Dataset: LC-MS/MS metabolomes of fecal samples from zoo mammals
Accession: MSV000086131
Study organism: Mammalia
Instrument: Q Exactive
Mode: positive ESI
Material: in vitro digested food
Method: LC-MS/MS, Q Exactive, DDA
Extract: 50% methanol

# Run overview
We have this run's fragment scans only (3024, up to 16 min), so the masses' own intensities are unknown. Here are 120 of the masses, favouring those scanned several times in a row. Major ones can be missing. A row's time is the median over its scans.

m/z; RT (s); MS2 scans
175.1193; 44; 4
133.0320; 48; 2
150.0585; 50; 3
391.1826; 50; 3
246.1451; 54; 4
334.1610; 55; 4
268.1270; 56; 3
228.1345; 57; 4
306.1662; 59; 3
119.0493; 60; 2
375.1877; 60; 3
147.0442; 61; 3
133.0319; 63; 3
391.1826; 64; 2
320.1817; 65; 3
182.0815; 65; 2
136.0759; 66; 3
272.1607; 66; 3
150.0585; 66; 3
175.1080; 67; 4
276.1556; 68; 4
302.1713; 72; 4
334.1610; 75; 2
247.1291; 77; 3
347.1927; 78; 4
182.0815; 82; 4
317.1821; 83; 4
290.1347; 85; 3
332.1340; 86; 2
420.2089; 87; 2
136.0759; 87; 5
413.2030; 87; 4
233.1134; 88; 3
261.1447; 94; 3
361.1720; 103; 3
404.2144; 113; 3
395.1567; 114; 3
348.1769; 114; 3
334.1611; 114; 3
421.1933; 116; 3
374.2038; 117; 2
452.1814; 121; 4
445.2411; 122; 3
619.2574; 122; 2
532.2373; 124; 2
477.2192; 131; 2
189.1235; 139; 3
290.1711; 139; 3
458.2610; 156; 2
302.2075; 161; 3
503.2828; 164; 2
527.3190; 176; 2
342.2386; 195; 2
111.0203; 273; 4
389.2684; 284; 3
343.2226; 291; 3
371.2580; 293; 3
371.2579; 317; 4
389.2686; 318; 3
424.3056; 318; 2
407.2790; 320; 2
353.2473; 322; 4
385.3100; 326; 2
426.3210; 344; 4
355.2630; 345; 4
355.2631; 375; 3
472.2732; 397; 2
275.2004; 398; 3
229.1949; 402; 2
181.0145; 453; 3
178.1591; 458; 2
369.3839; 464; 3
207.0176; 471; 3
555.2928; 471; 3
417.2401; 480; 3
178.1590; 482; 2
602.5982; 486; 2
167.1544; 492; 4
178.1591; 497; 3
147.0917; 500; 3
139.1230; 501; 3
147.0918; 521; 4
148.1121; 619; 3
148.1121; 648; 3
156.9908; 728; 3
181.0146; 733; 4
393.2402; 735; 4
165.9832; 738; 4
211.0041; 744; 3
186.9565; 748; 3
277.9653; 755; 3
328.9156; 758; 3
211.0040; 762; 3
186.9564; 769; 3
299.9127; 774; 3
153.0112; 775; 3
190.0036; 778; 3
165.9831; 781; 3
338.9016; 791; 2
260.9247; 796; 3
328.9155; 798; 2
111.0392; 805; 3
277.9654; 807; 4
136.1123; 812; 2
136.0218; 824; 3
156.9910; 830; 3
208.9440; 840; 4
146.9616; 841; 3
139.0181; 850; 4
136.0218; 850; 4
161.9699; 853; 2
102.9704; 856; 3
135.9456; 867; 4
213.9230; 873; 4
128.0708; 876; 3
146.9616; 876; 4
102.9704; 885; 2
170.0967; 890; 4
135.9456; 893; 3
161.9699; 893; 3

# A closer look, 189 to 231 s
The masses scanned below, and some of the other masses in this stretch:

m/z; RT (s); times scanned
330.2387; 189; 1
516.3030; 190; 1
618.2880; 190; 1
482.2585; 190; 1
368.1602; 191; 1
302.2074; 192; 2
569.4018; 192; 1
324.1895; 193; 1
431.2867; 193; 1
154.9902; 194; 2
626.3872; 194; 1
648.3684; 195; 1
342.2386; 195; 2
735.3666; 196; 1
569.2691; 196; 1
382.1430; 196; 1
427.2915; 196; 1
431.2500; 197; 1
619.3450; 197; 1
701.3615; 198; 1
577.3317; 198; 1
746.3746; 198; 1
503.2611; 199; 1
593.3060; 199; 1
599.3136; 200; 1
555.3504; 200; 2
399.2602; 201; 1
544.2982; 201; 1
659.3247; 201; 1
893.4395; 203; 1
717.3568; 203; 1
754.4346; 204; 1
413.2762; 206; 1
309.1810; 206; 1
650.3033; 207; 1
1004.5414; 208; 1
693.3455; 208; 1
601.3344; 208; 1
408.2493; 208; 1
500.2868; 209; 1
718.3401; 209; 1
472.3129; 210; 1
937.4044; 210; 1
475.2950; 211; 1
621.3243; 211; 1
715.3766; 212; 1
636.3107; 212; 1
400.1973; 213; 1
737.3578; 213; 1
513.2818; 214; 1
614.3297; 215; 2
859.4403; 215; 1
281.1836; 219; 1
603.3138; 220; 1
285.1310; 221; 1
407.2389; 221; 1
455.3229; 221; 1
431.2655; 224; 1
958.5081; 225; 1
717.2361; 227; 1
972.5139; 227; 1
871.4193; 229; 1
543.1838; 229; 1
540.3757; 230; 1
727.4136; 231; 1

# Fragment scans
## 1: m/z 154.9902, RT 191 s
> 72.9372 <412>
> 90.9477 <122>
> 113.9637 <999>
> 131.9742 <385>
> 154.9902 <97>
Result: Likely inorganic or metal-containing ion. Estimated probability 0.80.

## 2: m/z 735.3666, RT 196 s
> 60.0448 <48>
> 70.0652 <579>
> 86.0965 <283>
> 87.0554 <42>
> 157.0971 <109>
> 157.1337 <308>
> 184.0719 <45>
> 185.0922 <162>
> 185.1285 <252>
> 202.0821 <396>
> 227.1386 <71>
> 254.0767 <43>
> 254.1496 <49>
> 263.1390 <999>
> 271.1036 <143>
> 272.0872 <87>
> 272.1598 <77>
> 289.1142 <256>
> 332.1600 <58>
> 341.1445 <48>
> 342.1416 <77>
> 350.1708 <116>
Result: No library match. No formula scored well. By mass alone: 157.1337 C8H17N2O+, 157.0971 C7H13N2O2+, 86.0965 C5H12N+, 70.0652 C4H8N+. Possible markers: 70.0652 (proline immonium).

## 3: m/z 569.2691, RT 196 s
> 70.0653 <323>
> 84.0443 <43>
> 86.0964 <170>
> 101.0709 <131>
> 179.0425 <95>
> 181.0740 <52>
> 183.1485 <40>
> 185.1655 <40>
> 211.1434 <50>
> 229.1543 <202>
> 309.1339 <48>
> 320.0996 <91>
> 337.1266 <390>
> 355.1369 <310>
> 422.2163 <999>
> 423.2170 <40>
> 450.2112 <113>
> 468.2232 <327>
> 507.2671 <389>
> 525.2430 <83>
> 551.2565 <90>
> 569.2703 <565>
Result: Ion C26H38N6NaO7+, likely [M+Na]+ of C26H38N6O7; structure open. Estimated probability 0.98.
Fragment ions:
70.0653 C4H8N+
84.0443 C4H6NO+
86.0964 C5H12N+
101.0709 C4H9N2O+
179.0425 C6H8N2NaO3+
181.0740 C10H10N2Na+
183.1485 C10H19N2O+
185.1655 C10H21N2O+
211.1434 C11H19N2O2+
229.1543 C11H21N2O3+
450.2112 C22H29N5NaO4+
525.2430 C24H34N6NaO6+ (loss of C2H4O)
569.2703 precursor
Possible structures for C26H38N6O7 [M+Na]+ (probability):
CCC(C)C(NC(=O)C(CCC(N)=O)NC(=O)C(N)Cc1c[nH]c2ccccc12)C(=O)NC(C(=O)O)C(C)O (in silico), p=0.13
CC(C)CC(NC(=O)C(CCC(N)=O)NC(=O)C(N)Cc1c[nH]c2ccccc12)C(=O)NC(C(=O)O)C(C)O (in silico), p=0.05
none of these, p=0.82

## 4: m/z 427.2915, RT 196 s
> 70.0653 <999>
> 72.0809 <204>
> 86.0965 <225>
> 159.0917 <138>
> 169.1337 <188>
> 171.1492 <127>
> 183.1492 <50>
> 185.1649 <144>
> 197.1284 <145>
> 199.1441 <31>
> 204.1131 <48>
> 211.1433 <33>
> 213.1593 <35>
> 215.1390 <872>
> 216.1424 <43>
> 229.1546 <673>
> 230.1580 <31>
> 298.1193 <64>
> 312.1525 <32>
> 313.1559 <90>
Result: Ion C21H39N4O5+, likely [M+H]+ of C21H38N4O5; structure open. Estimated probability 0.95. Likely class: Polypeptides.
Fragment ions:
70.0653 C4H8N+
72.0809 C4H10N+
86.0965 C5H12N+
159.0917 C10H11N2+
169.1337 C9H17N2O+
171.1492 C9H19N2O+
183.1492 C10H19N2O+
185.1649 C10H21N2O+
197.1284 C10H17N2O2+
204.1131 C11H14N3O+
215.1390 C10H19N2O3+
229.1546 C11H21N2O3+
Possible structures for C21H38N4O5 [M+H]+ (probability):
CC(C)CC(NC(=O)C(N)C(C)C)C(=O)N1CCCC1C(=O)NC(C(=O)O)C(C)C, p=0.15
CCC(C)C(NC(=O)C(N)C(C)C)C(=O)N1CCCC1C(=O)NC(C(=O)O)C(C)C (in silico), p=0.07
none of these, p=0.78

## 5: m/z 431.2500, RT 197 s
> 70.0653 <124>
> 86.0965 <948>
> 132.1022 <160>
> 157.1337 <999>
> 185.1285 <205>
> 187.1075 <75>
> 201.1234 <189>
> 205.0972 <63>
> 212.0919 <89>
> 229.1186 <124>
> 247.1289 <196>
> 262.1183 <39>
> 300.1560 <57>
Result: Ion C19H35N4O7+, likely [M+H]+ of C19H34N4O7; structure open. Estimated probability 0.97.
Fragment ions:
70.0653 C4H8N+
86.0965 C5H12N+
132.1022 C6H14NO2+
157.1337 C8H17N2O+
185.1285 C9H17N2O2+
187.1075 C8H15N2O3+
201.1234 C9H17N2O3+
205.0972 C11H13N2O2+
212.0919 C10H14NO4+
229.1186 C10H17N2O4+
247.1289 C10H19N2O5+
300.1560 C13H22N3O5+

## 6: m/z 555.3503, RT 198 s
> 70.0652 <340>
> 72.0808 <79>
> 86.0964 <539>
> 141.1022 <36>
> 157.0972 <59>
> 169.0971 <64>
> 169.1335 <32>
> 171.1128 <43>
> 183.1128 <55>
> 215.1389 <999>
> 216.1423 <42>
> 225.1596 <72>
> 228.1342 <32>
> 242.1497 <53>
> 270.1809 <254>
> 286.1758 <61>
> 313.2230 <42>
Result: Ion C26H47N6O7+, likely [M+H]+ of C26H46N6O7; structure open. Estimated probability 0.99.
Fragment ions:
70.0652 C4H8N+
72.0808 C4H10N+
86.0964 C5H12N+
157.0972 C7H13N2O2+
169.0971 C8H13N2O2+
171.1128 C8H15N2O2+
183.1128 C9H15N2O2+
215.1389 C10H19N2O3+
225.1596 C12H21N2O2+
242.1497 C11H20N3O3+
270.1809 C13H24N3O3+
286.1758 C13H24N3O4+
313.2230 C15H29N4O3+

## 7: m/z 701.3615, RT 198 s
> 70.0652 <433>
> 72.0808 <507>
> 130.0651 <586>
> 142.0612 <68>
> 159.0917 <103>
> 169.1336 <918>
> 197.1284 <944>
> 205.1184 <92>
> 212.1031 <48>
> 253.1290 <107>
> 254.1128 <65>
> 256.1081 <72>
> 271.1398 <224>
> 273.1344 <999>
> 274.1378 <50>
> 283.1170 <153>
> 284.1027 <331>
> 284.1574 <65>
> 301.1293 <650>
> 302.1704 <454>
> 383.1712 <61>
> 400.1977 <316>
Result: Ion C33H49N8O9+, likely [M+H]+ of C33H48N8O9; structure open. Estimated probability 0.98.
Fragment ions:
70.0652 C4H8N+
72.0808 C4H10N+
130.0651 C9H8N+
142.0612 C5H8N3O2+
159.0917 C10H11N2+
169.1336 C9H17N2O+
197.1284 C10H17N2O2+
205.1184 C8H17N2O4+
212.1031 C9H14N3O3+
254.1128 C11H16N3O4+
256.1081 C14H14N3O2+
273.1344 C14H17N4O2+
283.1170 C14H19O6+
284.1027 C15H14N3O3+
284.1574 C8H22N5O6+
301.1293 C15H17N4O3+
302.1704 C13H24N3O5+
Possible structures for C33H48N8O9 [M+H]+ (probability):
CC(C)C(NC(=O)C1CCCN1C(=O)C(NC(=O)C(Cc1c[nH]c2ccccc12)NC(=O)C(N)CC(N)=O)C(C)C)C(=O)NC(CO)C(=O)O (in silico), p=0.13
none of these, p=0.87

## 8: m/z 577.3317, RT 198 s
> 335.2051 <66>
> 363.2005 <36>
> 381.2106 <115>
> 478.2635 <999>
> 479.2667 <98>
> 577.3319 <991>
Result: Comes out with scan 6, and the two masses fit one molecule, C26H46N6O7, as [M+H]+ there and [M+Na]+ here. That would make the ion C26H46N6NaO7+.
Fragment ions:
335.2051 C15H28N4NaO3+
381.2106 C16H30N4NaO5+
478.2635 C21H37N5NaO6+ (loss of C5H9NO)
577.3319 precursor

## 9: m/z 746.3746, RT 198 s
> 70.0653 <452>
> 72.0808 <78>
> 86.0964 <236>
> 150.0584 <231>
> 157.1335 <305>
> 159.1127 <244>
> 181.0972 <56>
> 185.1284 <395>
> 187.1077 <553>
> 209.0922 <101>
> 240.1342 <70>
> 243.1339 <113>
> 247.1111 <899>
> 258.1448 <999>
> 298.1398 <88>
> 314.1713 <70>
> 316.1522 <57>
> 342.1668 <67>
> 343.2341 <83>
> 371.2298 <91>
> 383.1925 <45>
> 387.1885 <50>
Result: Ion formula C32H56N7O11S+; adduct and structure open. Estimated probability 0.92.
Fragment ions:
70.0653 C4H8N+
72.0808 C4H10N+
86.0964 C5H12N+
150.0584 C5H12NO2S+
157.1335 C8H17N2O+
159.1127 C7H15N2O2+
181.0972 C9H13N2O2+
185.1284 C9H17N2O2+
187.1077 C8H15N2O3+
209.0922 C10H13N2O3+
240.1342 C11H18N3O3+
243.1339 C11H19N2O4+
258.1448 C11H20N3O4+
298.1398 C13H20N3O5+
314.1713 C14H24N3O5+
316.1522 C14H18N7O2+
343.2341 C16H31N4O4+
371.2298 C17H31N4O5+

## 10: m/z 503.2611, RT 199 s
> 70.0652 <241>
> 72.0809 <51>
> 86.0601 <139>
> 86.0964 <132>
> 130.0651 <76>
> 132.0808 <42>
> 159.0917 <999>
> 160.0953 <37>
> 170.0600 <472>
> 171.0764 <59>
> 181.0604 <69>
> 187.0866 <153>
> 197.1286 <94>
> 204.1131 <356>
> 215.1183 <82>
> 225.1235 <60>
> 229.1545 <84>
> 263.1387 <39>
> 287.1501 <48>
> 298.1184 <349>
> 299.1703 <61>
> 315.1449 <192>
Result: Ion C24H35N6O6+, likely [M+H]+ of C24H34N6O6; structure open. Estimated probability 0.91.
Fragment ions:
70.0652 C4H8N+
72.0809 C4H10N+
86.0601 C4H8NO+
86.0964 C5H12N+
130.0651 C9H8N+
132.0808 C9H10N+
159.0917 C10H11N2+
170.0600 C11H8NO+
171.0764 C7H11N2O3+
181.0604 C8H9N2O3+
187.0866 C11H11N2O+
197.1286 C10H17N2O2+
204.1131 C11H14N3O+
215.1183 C13H15N2O+
225.1235 C11H17N2O3+
229.1545 C11H21N2O3+
287.1501 C15H19N4O2+
298.1184 C16H16N3O3+
315.1449 C16H19N4O3+
Possible structures for C24H34N6O6 [M+H]+ (probability):
CC(C)CC(NC(=O)C(CCC(N)=O)NC(=O)C(N)Cc1c[nH]c2ccccc12)C(=O)NCC(=O)O (in silico), p=0.06
CCC(C)C(NC(=O)C(CCC(N)=O)NC(=O)C(N)Cc1c[nH]c2ccccc12)C(=O)NCC(=O)O (in silico), p=0.04
none of these, p=0.90

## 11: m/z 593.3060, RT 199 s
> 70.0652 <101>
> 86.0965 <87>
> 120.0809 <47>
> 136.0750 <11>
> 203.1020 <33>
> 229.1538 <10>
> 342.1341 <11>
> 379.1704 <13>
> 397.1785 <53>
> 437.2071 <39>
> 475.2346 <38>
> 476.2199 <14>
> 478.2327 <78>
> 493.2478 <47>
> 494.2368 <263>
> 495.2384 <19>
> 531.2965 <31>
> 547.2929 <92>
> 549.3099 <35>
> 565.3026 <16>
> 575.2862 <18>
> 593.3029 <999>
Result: Elutes with scan 6, and the two masses fit one molecule, C26H46N6O7, as [M+H]+ there and [M+K]+ here. So this ion is probably C26H46KN6O7+.
Fragment ions:
70.0652 C4H8N+
86.0965 C5H12N+
120.0809 C8H10N+
136.0750 C8H10NO+
379.1704 C11H28KN6O6+
397.1785 C22H30KO4+
437.2071 C23H32KN3O3+•
494.2368 C21H37KN5O6+ (loss of C5H9NO)
593.3029 precursor

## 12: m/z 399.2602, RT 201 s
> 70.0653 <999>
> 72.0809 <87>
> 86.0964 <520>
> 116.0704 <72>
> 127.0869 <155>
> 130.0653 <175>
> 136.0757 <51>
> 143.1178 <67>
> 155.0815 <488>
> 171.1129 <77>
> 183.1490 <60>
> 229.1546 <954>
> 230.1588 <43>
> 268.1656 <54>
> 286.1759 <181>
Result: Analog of diprotin A (CCC(C)C(N)C(=O)N1CCCC1C(=O)NC(C(=O)O)C(C)CC); mass difference +57.0215, +C2H3NO. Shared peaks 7, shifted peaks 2. Ion C19H35N4O5+, neutral C19H34N4O5. The link is tentative.
Fragment ions:
70.0653 C4H8N+
72.0809 C4H10N+
86.0964 C5H12N+
116.0704 C5H10NO2+
127.0869 C6H11N2O+
143.1178 C7H15N2O+
155.0815 C7H11N2O2+
183.1490 C10H19N2O+
229.1546 C11H21N2O3+
268.1656 C13H22N3O3+
286.1759 C13H24N3O4+

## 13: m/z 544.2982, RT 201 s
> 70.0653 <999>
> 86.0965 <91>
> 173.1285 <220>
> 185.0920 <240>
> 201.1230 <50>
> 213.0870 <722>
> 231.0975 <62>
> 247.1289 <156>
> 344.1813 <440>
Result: Ion C24H42N5O9+, likely [M+H]+ of C24H41N5O9; structure open. Estimated probability 1.00.
Fragment ions:
70.0653 C4H8N+
86.0965 C5H12N+
173.1285 C8H17N2O2+
185.0920 C8H13N2O3+
201.1230 C9H17N2O3+
213.0870 C9H13N2O4+
231.0975 C9H15N2O5+
247.1289 C10H19N2O5+
344.1813 C15H26N3O6+

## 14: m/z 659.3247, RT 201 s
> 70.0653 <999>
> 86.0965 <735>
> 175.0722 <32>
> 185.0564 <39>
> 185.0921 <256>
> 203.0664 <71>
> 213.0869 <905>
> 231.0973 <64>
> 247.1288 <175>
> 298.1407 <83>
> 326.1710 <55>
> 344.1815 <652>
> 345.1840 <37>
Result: Ion formula C28H47N6O12+; adduct and structure open. Estimated probability 1.00.
Fragment ions:
70.0653 C4H8N+
86.0965 C5H12N+
185.0921 C8H13N2O3+
203.0664 C7H11N2O5+
213.0869 C9H13N2O4+
231.0973 C9H15N2O5+
247.1288 C10H19N2O5+
326.1710 C15H24N3O5+
344.1815 C15H26N3O6+

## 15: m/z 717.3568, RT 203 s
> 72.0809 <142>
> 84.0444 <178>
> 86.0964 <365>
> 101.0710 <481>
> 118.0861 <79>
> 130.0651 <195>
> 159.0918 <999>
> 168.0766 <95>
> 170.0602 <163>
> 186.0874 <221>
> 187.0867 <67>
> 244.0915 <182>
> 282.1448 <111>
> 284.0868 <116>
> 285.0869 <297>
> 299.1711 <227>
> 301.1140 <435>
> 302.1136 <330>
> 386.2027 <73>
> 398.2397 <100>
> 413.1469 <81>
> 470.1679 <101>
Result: Ion C33H49N8O10+, likely [M+H]+ of C33H48N8O10; structure open. Estimated probability 0.98.
Fragment ions:
72.0809 C4H10N+
84.0444 C4H6NO+
86.0964 C5H12N+
101.0710 C4H9N2O+
118.0861 C5H12NO2+
130.0651 C9H8N+
159.0918 C10H11N2+
168.0766 C7H10N3O2+
170.0602 C11H8NO+
186.0874 C7H12N3O3+
187.0867 C11H11N2O+
244.0915 C7H12N6O4+•
282.1448 C13H20N3O4+
284.0868 C11H14N3O6+
285.0869 C15H13N2O4+
301.1140 C11H17N4O6+
302.1136 C15H16N3O4+
470.1679 C22H24N5O7+
Possible structures for C33H48N8O10 [M+H]+ (probability):
CC(C)CC(NC(=O)CNC(=O)C(CCC(N)=O)NC(=O)C(CC(=O)O)NC(=O)C(N)Cc1c[nH]c2ccccc12)C(=O)NC(C(=O)O)C(C)C (in silico), p=0.12
none of these, p=0.88

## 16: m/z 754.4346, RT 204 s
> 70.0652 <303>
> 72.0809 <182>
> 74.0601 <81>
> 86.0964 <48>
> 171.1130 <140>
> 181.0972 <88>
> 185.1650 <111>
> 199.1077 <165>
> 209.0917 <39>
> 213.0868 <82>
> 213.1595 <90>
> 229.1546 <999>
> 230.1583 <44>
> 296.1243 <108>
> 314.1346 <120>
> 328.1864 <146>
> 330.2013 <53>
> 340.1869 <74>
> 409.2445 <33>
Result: Ion C35H60N7O11+, likely [M+H]+ of C35H59N7O11; structure open. Estimated probability 0.97.
Fragment ions:
70.0652 C4H8N+
72.0809 C4H10N+
74.0601 C3H8NO+
86.0964 C5H12N+
171.1130 C8H15N2O2+
181.0972 C9H13N2O2+
185.1650 C10H21N2O+
199.1077 C9H15N2O3+
213.0868 C9H13N2O4+
213.1595 C11H21N2O2+
229.1546 C11H21N2O3+
296.1243 C13H18N3O5+
314.1346 C13H20N3O6+
328.1864 C15H26N3O5+

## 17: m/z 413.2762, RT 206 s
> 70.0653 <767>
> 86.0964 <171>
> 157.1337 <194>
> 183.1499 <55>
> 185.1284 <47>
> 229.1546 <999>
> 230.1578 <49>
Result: Ion C20H37N4O5+, likely [M+H]+ of C20H36N4O5; structure open. Estimated probability 0.99.
Fragment ions:
70.0653 C4H8N+
86.0964 C5H12N+
157.1337 C8H17N2O+
183.1499 C10H19N2O+
185.1284 C9H17N2O2+
229.1546 C11H21N2O3+

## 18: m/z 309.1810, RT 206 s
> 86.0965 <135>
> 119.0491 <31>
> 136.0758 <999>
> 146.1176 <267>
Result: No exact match. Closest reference: H-Tyr-Leu-OH, CC(C)CC(NC(=O)C(N)Cc1ccc(O)cc1)C(=O)O ([M+H]+ 295.1652), shifted by +14.0157 (+CH2). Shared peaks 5, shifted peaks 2. Likely C16H24N2O4, observed as [M+H]+. Probably one more CH2 (methylated form or homolog); the site is not known.
Fragment ions:
86.0965 C5H12N+
119.0491 C8H7O+
136.0758 C8H10NO+
146.1176 C7H16NO2+

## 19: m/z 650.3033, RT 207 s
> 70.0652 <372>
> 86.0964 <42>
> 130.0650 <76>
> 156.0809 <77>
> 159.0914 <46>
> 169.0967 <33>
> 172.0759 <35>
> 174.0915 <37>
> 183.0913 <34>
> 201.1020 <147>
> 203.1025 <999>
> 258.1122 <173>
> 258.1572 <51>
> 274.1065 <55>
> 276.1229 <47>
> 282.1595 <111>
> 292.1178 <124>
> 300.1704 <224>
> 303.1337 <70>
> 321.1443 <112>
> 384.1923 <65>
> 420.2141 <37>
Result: Ion C30H44N5O11+, likely [M+H]+ of C30H43N5O11; structure open. Estimated probability 0.90.
Fragment ions:
70.0652 C4H8N+
86.0964 C5H12N+
130.0650 C9H8N+
156.0809 C11H10N+
159.0914 C10H11N2+
201.1020 C12H13N2O+
203.1025 C8H15N2O4+
258.1122 C15H16NO3+
274.1065 C15H16NO4+
276.1229 C15H18NO4+
282.1595 C17H20N3O+
292.1178 C15H18NO5+
300.1704 C17H22N3O2+
303.1337 C16H19N2O4+
321.1443 C16H21N2O5+
384.1923 C21H26N3O4+

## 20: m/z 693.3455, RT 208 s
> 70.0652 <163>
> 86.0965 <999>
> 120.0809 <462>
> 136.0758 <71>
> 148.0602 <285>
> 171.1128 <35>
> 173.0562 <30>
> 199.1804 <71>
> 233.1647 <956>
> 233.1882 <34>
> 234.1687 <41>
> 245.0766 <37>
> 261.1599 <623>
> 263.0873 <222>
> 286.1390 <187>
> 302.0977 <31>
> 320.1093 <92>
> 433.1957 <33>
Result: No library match. No formula scored well. By mass alone: 136.0758 C8H10NO+, 120.0809 C8H10N+, 86.0965 C5H12N+, 70.0652 C4H8N+. Possible markers: 120.0809 (phenylalanine immonium), 86.0965 (leucine or isoleucine immonium), 70.0652 (proline immonium).

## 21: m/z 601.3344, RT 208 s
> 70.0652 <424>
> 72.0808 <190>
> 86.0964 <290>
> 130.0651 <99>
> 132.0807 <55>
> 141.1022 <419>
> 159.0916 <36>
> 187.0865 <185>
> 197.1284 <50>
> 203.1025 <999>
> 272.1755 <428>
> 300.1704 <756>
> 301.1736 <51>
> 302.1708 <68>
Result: Ion formula C30H45N6O7+; adduct and structure open. Estimated probability 1.00. Likely class: Polypeptides.
Fragment ions:
70.0652 C4H8N+
72.0808 C4H10N+
86.0964 C5H12N+
130.0651 C9H8N+
132.0807 C9H10N+
141.1022 C7H13N2O+
187.0865 C11H11N2O+
197.1284 C10H17N2O2+
203.1025 C8H15N2O4+
272.1755 C16H22N3O+
300.1704 C17H22N3O2+
302.1708 C13H24N3O5+

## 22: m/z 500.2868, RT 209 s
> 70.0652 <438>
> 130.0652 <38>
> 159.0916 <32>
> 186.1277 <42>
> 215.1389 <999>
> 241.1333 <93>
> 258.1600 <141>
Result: Ion formula C26H38N5O5+; adduct and structure open. Estimated probability 0.99.
Fragment ions:
70.0652 C4H8N+
186.1277 C13H16N+
215.1389 C10H19N2O3+
241.1333 C15H17N2O+
258.1600 C15H20N3O+

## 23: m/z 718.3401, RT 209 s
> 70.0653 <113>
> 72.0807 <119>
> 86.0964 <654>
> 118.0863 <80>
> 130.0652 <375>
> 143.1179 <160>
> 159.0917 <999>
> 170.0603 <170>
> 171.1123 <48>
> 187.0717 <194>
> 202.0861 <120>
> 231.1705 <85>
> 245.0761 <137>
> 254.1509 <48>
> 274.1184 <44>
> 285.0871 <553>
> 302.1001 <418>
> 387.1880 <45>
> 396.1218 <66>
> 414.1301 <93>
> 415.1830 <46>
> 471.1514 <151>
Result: Ion C33H48N7O11+, likely [M+H]+ of C33H47N7O11; structure open. Estimated probability 0.94.
Fragment ions:
70.0653 C4H8N+
72.0807 C4H10N+
86.0964 C5H12N+
118.0863 C5H12NO2+
130.0652 C9H8N+
143.1179 C7H15N2O+
159.0917 C10H11N2+
170.0603 C11H8NO+
171.1123 C8H15N2O2+
187.0717 C7H11N2O4+
202.0861 C12H12NO2+
231.1705 C11H23N2O3+
245.0761 C9H13N2O6+
274.1184 C14H16N3O3+
285.0871 C15H13N2O4+
302.1001 C12H12N7O3+
387.1880 C16H27N4O7+
414.1301 C20H20N3O7+
415.1830 C17H27N4O8+
471.1514 C22H23N4O8+
Possible structures for C33H47N7O11 [M+H]+ (probability):
CC(C)CC(NC(=O)CNC(=O)C(CCC(=O)O)NC(=O)C(CC(=O)O)NC(=O)C(N)Cc1c[nH]c2ccccc12)C(=O)NC(C(=O)O)C(C)C (in silico), p=0.12
none of these, p=0.88

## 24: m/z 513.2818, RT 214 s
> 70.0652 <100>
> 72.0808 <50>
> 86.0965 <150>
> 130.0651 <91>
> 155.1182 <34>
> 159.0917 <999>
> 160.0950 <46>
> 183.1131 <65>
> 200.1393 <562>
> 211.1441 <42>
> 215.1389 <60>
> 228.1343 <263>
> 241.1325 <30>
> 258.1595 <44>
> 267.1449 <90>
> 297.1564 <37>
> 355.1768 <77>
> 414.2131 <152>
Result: Ion C26H37N6O5+, likely [M+H]+ of C26H36N6O5; structure open. Estimated probability 0.76.
Fragment ions:
70.0652 C4H8N+
72.0808 C4H10N+
86.0965 C5H12N+
130.0651 C9H8N+
159.0917 C10H11N2+
183.1131 C9H15N2O2+
200.1393 C9H18N3O2+
211.1441 C11H19N2O2+
215.1389 C10H19N2O3+
228.1343 C10H18N3O3+
258.1595 C15H20N3O+
267.1449 C12H19N4O3+
355.1768 C19H23N4O3+
414.2131 C21H28N5O4+ (loss of C5H9NO)

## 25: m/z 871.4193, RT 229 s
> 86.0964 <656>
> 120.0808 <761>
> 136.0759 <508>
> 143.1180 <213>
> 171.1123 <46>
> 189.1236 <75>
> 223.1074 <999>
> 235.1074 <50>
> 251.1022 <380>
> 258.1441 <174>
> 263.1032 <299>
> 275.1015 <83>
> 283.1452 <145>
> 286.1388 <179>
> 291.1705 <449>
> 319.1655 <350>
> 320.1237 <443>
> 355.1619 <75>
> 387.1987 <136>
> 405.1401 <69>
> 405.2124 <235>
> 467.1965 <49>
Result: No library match. No formula scored well. By mass alone: 143.1180 C7H15N2O+, 136.0759 C8H10NO+, 120.0808 C8H10N+, 86.0964 C5H12N+. Possible markers: 136.0759 (tyrosine immonium), 120.0808 (phenylalanine immonium), 86.0964 (leucine or isoleucine immonium).

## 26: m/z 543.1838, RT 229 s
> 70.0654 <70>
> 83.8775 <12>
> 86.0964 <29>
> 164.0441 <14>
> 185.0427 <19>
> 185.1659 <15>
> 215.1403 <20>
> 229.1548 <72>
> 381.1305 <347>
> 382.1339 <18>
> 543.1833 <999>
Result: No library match. No formula scored well. Losses from the precursor: C6H10O5 to 381.1305. By mass alone: 86.0964 C5H12N+, 70.0654 C4H8N+. Possible markers: 70.0654 (proline immonium).

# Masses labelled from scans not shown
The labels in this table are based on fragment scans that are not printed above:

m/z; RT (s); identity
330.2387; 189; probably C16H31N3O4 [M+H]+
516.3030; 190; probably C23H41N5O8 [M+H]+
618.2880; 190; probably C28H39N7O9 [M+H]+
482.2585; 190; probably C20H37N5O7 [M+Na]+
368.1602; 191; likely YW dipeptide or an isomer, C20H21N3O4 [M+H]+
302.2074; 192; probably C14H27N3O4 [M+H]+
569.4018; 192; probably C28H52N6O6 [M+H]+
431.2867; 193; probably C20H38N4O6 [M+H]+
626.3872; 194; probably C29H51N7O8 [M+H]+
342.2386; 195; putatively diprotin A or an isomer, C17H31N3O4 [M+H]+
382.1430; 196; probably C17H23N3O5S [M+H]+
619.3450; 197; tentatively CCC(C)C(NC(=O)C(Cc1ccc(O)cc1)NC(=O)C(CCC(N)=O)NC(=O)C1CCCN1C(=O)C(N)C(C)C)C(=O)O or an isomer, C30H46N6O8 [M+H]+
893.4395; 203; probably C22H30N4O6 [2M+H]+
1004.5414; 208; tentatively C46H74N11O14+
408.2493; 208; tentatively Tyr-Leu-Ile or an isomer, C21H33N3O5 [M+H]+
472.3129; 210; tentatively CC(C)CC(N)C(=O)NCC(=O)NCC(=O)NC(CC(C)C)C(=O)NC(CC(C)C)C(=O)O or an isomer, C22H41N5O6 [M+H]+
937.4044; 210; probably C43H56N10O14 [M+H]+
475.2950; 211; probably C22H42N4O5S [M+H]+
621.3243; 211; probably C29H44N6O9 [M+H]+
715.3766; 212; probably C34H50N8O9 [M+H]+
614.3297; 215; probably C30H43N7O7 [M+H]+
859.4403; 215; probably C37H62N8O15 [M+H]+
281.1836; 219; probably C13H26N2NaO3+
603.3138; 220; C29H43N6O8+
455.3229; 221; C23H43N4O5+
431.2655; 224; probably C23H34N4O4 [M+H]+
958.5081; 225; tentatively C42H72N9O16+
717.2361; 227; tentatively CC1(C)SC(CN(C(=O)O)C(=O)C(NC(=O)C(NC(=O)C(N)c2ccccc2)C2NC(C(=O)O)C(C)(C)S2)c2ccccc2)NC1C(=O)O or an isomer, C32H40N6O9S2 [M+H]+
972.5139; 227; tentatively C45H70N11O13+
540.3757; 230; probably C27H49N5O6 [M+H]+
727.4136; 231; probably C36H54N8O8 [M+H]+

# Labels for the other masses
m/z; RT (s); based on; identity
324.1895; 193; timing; probably [M+Na]+ of the molecule that gives 302.2074 (C14H27N3O4)
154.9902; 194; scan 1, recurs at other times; probably an inorganic or metal-containing ion (perhaps background, or a peak's tail)
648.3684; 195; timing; probably [M+Na]+ of the molecule that gives 626.3872 (C29H51N7O8)
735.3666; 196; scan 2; unassigned
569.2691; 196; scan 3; probably C26H38N6O7 [M+Na]+
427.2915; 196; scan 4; probably C21H38N4O5 [M+H]+
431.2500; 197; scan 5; probably C19H34N4O7 [M+H]+
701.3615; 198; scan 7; probably C33H48N8O9 [M+H]+
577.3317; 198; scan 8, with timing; probably [M+Na]+ of the molecule that gives 555.3504 (C26H46N6O7)
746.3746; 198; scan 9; C32H56N7O11S+
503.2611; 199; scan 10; probably C24H34N6O6 [M+H]+
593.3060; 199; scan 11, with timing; probably [M+K]+ of the molecule that gives 555.3504 (C26H46N6O7)
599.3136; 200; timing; probably [M+2Na-H]+ of the molecule that gives 555.3504 (C26H46N6O7)
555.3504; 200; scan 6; probably C26H46N6O7 [M+H]+
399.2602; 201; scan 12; C19H35N4O5+
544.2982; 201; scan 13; probably C24H41N5O9 [M+H]+
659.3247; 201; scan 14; C28H47N6O12+
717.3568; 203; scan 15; probably C33H48N8O10 [M+H]+
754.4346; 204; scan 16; probably C35H59N7O11 [M+H]+
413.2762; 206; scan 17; probably C20H36N4O5 [M+H]+
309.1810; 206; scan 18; probably C16H24N2O4 [M+H]+
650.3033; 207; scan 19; probably C30H43N5O11 [M+H]+
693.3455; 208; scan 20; unassigned
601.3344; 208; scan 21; C30H45N6O7+
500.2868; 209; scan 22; C26H38N5O5+
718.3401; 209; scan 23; probably C33H47N7O11 [M+H]+
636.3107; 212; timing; probably [M+Na]+ of the molecule that gives 614.3297 (C30H43N7O7)
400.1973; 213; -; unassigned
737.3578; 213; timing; probably [M+Na]+ of the molecule that gives 715.3766 (C34H50N8O9)
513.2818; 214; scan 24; probably C26H36N6O5 [M+H]+
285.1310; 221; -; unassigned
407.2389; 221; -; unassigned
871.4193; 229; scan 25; unassigned
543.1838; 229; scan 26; unassigned

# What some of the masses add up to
- At 192 s, 2 masses probably come from one molecule, C14H27N3O4: 302.2074 [M+H]+ and 324.1895 [M+Na]+.
- At 194 s, 2 masses probably come from one molecule, C29H51N7O8: 626.3872 [M+H]+ and 648.3684 [M+Na]+.
- At 200 s, 4 masses probably come from one molecule, C26H46N6O7: 555.3504 [M+H]+, 577.3317 [M+Na]+, 593.3060 [M+K]+ and 599.3136 [M+2Na-H]+.
- At 212 s, 2 masses probably come from one molecule, C34H50N8O9: 715.3766 [M+H]+ and 737.3578 [M+Na]+.
- At 215 s, 2 masses probably come from one molecule, C30H43N7O7: 614.3297 [M+H]+ and 636.3107 [M+Na]+.